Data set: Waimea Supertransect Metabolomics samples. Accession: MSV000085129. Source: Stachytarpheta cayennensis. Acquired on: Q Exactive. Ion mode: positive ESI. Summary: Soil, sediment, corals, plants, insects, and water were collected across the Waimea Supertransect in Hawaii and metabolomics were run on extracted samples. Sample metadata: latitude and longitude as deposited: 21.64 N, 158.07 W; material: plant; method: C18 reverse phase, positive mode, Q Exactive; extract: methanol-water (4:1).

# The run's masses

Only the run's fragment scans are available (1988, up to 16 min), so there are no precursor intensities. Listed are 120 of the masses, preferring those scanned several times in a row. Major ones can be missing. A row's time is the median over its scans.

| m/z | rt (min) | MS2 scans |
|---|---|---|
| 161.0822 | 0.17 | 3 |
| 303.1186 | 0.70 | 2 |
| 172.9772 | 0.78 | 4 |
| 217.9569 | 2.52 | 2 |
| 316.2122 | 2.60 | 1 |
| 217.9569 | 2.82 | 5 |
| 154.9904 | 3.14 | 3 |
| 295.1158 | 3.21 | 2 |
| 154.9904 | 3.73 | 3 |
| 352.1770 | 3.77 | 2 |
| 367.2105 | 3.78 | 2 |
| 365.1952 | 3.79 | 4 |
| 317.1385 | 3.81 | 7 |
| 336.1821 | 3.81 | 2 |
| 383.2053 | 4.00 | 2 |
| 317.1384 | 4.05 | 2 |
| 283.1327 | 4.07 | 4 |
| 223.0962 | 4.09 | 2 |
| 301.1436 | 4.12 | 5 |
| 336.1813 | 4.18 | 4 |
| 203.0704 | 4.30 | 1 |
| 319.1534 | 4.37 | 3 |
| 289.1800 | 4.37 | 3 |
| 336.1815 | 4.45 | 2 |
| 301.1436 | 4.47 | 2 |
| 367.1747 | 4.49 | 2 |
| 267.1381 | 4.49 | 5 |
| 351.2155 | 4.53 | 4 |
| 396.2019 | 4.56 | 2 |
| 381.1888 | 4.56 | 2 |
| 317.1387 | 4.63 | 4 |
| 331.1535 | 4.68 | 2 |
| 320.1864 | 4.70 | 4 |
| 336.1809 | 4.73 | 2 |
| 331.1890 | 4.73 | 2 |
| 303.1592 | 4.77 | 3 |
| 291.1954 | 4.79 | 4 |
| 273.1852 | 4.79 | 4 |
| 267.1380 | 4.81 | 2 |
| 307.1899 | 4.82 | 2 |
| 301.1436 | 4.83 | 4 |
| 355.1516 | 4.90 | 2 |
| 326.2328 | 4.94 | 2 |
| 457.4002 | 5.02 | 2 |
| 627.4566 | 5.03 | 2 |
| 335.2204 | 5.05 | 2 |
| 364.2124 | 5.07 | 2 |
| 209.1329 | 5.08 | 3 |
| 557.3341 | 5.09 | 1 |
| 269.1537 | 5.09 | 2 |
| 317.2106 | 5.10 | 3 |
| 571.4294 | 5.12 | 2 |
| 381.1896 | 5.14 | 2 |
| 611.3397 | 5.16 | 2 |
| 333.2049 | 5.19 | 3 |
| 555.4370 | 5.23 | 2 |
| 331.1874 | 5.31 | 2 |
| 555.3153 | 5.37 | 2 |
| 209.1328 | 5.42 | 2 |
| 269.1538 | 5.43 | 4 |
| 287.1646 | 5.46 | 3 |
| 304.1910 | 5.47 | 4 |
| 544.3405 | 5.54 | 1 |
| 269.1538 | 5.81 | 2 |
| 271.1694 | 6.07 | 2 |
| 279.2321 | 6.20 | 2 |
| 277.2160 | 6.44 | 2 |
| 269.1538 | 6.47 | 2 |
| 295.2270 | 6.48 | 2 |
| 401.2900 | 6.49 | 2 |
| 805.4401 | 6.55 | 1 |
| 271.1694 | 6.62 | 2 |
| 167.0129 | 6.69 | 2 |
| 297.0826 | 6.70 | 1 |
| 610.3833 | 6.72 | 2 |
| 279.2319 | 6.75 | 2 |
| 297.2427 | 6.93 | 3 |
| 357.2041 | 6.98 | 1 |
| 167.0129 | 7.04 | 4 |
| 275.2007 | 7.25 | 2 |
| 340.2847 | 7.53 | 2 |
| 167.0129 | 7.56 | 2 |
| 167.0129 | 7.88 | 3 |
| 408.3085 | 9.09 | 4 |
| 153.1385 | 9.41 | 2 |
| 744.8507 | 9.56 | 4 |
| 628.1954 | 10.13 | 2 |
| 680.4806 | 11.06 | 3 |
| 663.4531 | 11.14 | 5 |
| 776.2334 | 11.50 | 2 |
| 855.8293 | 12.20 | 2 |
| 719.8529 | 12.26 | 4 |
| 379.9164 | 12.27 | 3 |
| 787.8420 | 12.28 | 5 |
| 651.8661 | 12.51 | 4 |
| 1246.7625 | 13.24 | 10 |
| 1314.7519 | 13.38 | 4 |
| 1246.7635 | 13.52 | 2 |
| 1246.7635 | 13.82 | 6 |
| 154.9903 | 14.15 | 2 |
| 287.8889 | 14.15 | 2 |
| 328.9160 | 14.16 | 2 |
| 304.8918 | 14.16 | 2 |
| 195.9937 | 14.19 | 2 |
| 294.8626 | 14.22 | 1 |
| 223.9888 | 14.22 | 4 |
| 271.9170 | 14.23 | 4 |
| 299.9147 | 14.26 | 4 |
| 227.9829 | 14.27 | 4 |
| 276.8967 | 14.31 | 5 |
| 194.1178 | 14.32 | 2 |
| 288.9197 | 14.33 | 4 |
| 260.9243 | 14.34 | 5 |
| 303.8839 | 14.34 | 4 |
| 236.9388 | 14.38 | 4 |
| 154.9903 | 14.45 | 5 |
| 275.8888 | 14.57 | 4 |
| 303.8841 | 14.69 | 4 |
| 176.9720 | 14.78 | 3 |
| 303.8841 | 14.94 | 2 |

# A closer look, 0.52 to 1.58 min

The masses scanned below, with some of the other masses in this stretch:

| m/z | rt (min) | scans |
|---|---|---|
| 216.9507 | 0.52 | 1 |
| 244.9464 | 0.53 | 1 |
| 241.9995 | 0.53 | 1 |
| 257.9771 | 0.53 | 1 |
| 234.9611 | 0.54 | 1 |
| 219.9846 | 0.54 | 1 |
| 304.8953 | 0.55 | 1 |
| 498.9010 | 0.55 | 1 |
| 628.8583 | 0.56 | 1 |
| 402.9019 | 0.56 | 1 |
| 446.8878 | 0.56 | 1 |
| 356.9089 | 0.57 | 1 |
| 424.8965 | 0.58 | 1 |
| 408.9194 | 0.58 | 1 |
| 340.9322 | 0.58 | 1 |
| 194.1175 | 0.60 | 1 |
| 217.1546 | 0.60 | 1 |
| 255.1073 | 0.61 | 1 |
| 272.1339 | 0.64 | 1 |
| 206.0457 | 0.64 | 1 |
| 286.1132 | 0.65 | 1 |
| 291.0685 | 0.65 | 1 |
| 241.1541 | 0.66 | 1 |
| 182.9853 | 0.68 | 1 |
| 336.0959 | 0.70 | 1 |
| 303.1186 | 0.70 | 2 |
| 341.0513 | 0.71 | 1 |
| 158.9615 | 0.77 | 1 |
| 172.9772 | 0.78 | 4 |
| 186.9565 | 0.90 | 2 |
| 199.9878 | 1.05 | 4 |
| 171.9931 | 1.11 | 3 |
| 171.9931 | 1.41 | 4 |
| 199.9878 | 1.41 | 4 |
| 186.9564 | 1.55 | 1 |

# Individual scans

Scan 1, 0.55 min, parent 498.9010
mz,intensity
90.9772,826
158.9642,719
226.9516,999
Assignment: Likely salt cluster ion. Estimated probability 0.96.

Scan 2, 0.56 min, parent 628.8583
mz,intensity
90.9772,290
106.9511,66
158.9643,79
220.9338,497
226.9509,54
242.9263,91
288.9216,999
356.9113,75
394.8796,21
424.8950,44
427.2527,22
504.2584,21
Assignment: Likely inorganic or metal-containing ion. Estimated probability 0.80.

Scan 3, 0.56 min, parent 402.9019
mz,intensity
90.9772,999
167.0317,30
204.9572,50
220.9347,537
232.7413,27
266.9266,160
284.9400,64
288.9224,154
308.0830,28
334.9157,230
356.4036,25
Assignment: Likely inorganic or metal-containing ion. Estimated probability 0.80.

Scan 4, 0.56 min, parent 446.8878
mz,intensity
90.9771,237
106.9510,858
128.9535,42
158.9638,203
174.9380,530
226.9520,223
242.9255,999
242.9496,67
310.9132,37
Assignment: Likely inorganic or metal-containing ion. Estimated probability 0.80.

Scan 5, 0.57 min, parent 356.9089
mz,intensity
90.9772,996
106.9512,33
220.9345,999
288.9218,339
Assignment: Likely inorganic or metal-containing ion. This scan alone may not settle the call. Estimated probability 0.78.

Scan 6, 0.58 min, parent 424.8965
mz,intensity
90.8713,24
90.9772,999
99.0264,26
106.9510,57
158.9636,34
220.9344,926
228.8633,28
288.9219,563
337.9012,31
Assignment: Likely inorganic or metal-containing ion. This scan alone may not settle the call. Estimated probability 0.78.

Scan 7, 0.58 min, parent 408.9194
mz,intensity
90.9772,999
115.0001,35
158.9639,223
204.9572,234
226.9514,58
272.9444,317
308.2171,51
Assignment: Likely inorganic or metal-containing ion. Estimated probability 0.80.

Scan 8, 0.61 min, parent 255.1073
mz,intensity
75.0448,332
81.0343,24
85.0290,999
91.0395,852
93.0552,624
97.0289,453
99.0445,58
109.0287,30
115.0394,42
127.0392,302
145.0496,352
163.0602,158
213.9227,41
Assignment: [M+H]+ of C9H18O8; a weak lead is OCC(O)COC1OC(CO)C(O)C(O)C1O or something close to it. Estimated probability 0.52.
Assigned peaks: 163.0602 C6H11O5+ (loss of C3H8O3); 145.0496 C6H9O4+; 127.0392 C6H7O3+; 115.0394 C5H7O3+; 99.0445 C5H7O2+; 97.0289 C5H5O2+; 93.0552 C3H9O3+; 91.0395 C3H7O3+; 85.0290 C4H5O2+; 75.0448 C3H7O2+

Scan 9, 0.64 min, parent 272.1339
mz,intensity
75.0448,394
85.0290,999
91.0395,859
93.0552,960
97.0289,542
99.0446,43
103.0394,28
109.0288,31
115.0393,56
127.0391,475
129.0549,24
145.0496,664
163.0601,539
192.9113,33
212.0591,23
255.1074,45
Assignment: Elutes with scan 8, and together they fit one molecule, C9H18O8, as [M+H]+ there and [M+NH4]+ here. Without that clue: [M+NH4]+ of C9H18O8; a weak lead is 2-(alpha-galactosyl)glycerol, OCC(CO)OC1OC(CO)C(O)C(O)C1O or something close to it. Estimated probability 0.60. Class: Glycerolipids.
Assigned peaks: 255.1074 C9H19O8+ (loss of NH3); 163.0601 C6H11O5+; 145.0496 C6H9O4+; 127.0391 C6H7O3+; 115.0393 C5H7O3+; 99.0446 C5H7O2+; 97.0289 C5H5O2+; 93.0552 C3H9O3+; 91.0395 C3H7O3+; 85.0290 C4H5O2+; 75.0448 C3H7O2+

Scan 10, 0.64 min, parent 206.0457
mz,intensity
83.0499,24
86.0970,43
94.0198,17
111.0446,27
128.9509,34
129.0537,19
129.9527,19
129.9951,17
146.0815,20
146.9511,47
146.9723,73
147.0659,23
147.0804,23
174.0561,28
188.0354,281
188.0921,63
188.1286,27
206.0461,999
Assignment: Tentative composition C5H13NNaO4S+. This scan alone may not settle the call. Estimated probability 0.72.
Assigned peaks: 206.0461 precursor; 188.0354 C5H11NNaO3S+ (loss of H2O); 146.9723 C2H4NaO4S+ (loss of C3H9N); 86.0970 C5H12N+; 83.0499 C5H7O+

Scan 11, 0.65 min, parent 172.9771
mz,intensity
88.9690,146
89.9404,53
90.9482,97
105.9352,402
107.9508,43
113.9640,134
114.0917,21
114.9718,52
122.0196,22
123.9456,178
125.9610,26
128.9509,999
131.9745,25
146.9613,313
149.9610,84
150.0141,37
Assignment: Likely inorganic or metal-containing ion. Estimated probability 0.80.

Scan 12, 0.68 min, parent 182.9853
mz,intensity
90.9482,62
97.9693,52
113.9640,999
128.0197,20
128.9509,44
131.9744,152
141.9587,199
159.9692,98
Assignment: Likely inorganic or metal-containing ion. Estimated probability 0.80.

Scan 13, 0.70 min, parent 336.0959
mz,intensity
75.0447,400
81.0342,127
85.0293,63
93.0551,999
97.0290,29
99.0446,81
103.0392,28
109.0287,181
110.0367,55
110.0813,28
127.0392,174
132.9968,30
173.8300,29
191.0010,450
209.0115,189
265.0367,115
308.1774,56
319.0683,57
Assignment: [M+NH4]+ of C9H18O10S; a weak lead is O=S(=O)(O)CC1OC(OCC(O)CO)C(O)C(O)C1O or something close to it. Estimated probability 0.68.
Assigned peaks: 209.0115 C6H9O6S+; 191.0010 C6H7O5S+; 127.0392 C6H7O3+; 109.0287 C6H5O2+; 99.0446 C5H7O2+; 93.0551 C3H9O3+; 85.0293 C4H5O2+; 81.0342 C5H5O+; 75.0447 C3H7O2+

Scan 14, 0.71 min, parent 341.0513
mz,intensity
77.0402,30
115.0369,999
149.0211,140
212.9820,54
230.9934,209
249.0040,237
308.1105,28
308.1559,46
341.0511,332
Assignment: Elutes with scan 13, and together they fit one molecule, C9H18O10S, as [M+NH4]+ there and [M+Na]+ here. Likely O=S(=O)(O)CC1OC(OCC(O)CO)C(O)C(O)C1O or a close isomer (C9H18O10S, [M+Na]+). Estimated probability 0.70. Class: Glycerolipids.
Assigned peaks: 341.0511 precursor; 249.0040 C6H10NaO7S+ (loss of C3H8O3); 115.0369 C3H8NaO3+

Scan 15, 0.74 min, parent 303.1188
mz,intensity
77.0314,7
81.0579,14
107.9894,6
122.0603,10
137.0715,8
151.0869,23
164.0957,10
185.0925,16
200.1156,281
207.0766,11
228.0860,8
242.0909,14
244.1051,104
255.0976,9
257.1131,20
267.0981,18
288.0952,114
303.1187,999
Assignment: Ion C12H19N2O7+, likely [M+H]+ of C12H18N2O7; structure open. Estimated probability 0.99. Class: Carboxylic acids and derivatives.
Possible structures for C12H18N2O7 [M+H]+ (probability): Mycosporine-2-glycine, COC1=C(NCC(=O)O)CC(O)(CO)CC1=NCC(=O)O 35%; CNC1=C(OC)C(=NC(C(=O)O)C(=O)O)CC(O)(CO)C1 (in silico) 5%; CCN=C1CC(O)(C(=O)O)C(O)C(NCC(=O)O)=C1OC (in silico) 3%; something else 57%
Assigned peaks: 303.1187 precursor; 288.0952 C11H16N2O7+•; 267.0981 C12H15N2O5+ (loss of 2 H2O); 257.1131 C11H17N2O5+ (loss of CH2O2); 244.1051 C10H16N2O5+•; 207.0766 C10H11N2O3+; 185.0925 C8H13N2O3+; 151.0869 C8H11N2O+

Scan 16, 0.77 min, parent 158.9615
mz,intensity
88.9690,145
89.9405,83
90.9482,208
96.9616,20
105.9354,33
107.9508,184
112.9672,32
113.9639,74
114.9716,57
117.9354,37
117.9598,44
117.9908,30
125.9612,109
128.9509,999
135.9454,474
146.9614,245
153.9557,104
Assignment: Likely salt cluster ion. Estimated probability 0.80.

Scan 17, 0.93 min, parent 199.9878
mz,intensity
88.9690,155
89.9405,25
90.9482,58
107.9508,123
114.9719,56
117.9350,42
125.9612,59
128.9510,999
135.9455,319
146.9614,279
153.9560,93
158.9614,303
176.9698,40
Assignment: Likely inorganic or metal-containing ion. Estimated probability 0.80.

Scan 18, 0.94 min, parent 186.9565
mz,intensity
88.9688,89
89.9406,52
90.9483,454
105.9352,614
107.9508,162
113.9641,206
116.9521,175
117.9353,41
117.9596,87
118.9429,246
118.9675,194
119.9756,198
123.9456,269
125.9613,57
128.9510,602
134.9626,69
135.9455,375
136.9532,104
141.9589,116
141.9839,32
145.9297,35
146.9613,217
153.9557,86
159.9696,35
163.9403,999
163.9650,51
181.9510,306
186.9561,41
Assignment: Likely inorganic or metal-containing ion. Estimated probability 0.80.

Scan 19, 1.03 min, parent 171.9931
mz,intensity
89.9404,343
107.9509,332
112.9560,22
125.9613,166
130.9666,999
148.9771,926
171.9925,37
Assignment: Likely inorganic or metal-containing ion. Estimated probability 0.80.

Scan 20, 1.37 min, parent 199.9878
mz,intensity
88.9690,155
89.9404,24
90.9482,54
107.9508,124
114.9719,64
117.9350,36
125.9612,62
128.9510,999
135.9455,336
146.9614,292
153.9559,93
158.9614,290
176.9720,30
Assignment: Likely inorganic or metal-containing ion. Estimated probability 0.80.

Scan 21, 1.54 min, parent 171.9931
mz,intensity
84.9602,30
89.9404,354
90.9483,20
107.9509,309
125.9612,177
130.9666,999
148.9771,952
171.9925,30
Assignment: Likely inorganic or metal-containing ion. Estimated probability 0.80.

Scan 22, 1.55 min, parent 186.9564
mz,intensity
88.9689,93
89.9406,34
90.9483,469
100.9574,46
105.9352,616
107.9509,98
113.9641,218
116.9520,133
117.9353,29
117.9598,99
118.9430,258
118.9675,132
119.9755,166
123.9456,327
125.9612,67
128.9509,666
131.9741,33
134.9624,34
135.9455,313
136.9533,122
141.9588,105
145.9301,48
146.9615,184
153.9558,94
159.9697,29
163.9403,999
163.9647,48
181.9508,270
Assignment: Likely inorganic or metal-containing ion. Estimated probability 0.80.

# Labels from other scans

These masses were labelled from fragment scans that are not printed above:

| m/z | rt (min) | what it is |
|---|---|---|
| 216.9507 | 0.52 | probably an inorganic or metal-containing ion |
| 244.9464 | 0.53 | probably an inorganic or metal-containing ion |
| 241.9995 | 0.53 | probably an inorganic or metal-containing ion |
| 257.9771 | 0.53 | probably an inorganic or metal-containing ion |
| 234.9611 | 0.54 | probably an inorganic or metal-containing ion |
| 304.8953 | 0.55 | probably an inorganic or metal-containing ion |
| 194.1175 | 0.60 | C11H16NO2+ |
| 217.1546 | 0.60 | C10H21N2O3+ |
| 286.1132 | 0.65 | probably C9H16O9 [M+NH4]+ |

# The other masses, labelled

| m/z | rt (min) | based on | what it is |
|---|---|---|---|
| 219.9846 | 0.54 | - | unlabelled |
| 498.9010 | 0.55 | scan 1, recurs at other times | probably a salt cluster ion (perhaps background, or a peak's tail) |
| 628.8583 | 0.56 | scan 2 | probably an inorganic or metal-containing ion |
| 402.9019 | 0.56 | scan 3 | probably an inorganic or metal-containing ion |
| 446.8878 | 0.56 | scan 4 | probably an inorganic or metal-containing ion |
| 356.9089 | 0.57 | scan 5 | probably an inorganic or metal-containing ion |
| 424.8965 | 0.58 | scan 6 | probably an inorganic or metal-containing ion |
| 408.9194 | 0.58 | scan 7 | probably an inorganic or metal-containing ion |
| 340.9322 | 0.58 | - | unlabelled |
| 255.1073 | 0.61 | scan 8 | tentatively OCC(O)COC1OC(CO)C(O)C(O)C1O or an isomer, C9H18O8 [M+H]+ |
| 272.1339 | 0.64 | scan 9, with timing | tentatively 2-(alpha-galactosyl)glycerol or an isomer, C9H18O8 [M+NH4]+, though it may just be [M+NH4]+ of the molecule that gives 255.1073 (tentatively OCC(O)COC1OC(CO)C(O)C(O)C1O or an isomer) |
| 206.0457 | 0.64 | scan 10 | tentatively C5H13NNaO4S+ |
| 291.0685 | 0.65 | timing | probably [M+Na]+ of the molecule that gives 286.1132 (C9H16O9) |
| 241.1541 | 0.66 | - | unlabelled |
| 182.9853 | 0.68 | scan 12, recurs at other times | probably an inorganic or metal-containing ion (perhaps background, or a peak's tail) |
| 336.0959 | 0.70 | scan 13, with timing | probably [M+NH4]+ of the molecule that gives 341.0513 (likely O=S(=O)(O)CC1OC(OCC(O)CO)C(O)C(O)C1O or an isomer) |
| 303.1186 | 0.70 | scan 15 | probably C12H18N2O7 [M+H]+ |
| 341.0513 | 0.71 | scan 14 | likely O=S(=O)(O)CC1OC(OCC(O)CO)C(O)C(O)C1O or an isomer, C9H18O10S [M+Na]+ |
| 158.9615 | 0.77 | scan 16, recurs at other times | probably a salt cluster ion (perhaps background, or a peak's tail) |
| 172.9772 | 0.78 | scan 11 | probably an inorganic or metal-containing ion |
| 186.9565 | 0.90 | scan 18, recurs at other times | probably an inorganic or metal-containing ion (perhaps background, or a peak's tail) |
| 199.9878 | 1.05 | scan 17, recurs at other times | probably an inorganic or metal-containing ion (perhaps background, or a peak's tail) |
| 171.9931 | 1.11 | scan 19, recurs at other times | probably an inorganic or metal-containing ion (perhaps background, or a peak's tail) |
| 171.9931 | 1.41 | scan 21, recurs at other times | probably an inorganic or metal-containing ion (perhaps background, or a peak's tail) |
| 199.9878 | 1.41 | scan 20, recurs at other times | probably an inorganic or metal-containing ion (perhaps background, or a peak's tail) |
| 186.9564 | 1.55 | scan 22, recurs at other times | probably an inorganic or metal-containing ion (perhaps background, or a peak's tail) |

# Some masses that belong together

- At 0.65 min, 2 masses probably come from one molecule, C9H16O9: 286.1132 [M+NH4]+ and 291.0685 [M+Na]+.
- At 0.71 min, 2 masses probably come from one molecule, likely O=S(=O)(O)CC1OC(OCC(O)CO)C(O)C(O)C1O or an isomer (C9H18O10S): 341.0513 [M+Na]+ and 336.0959 [M+NH4]+.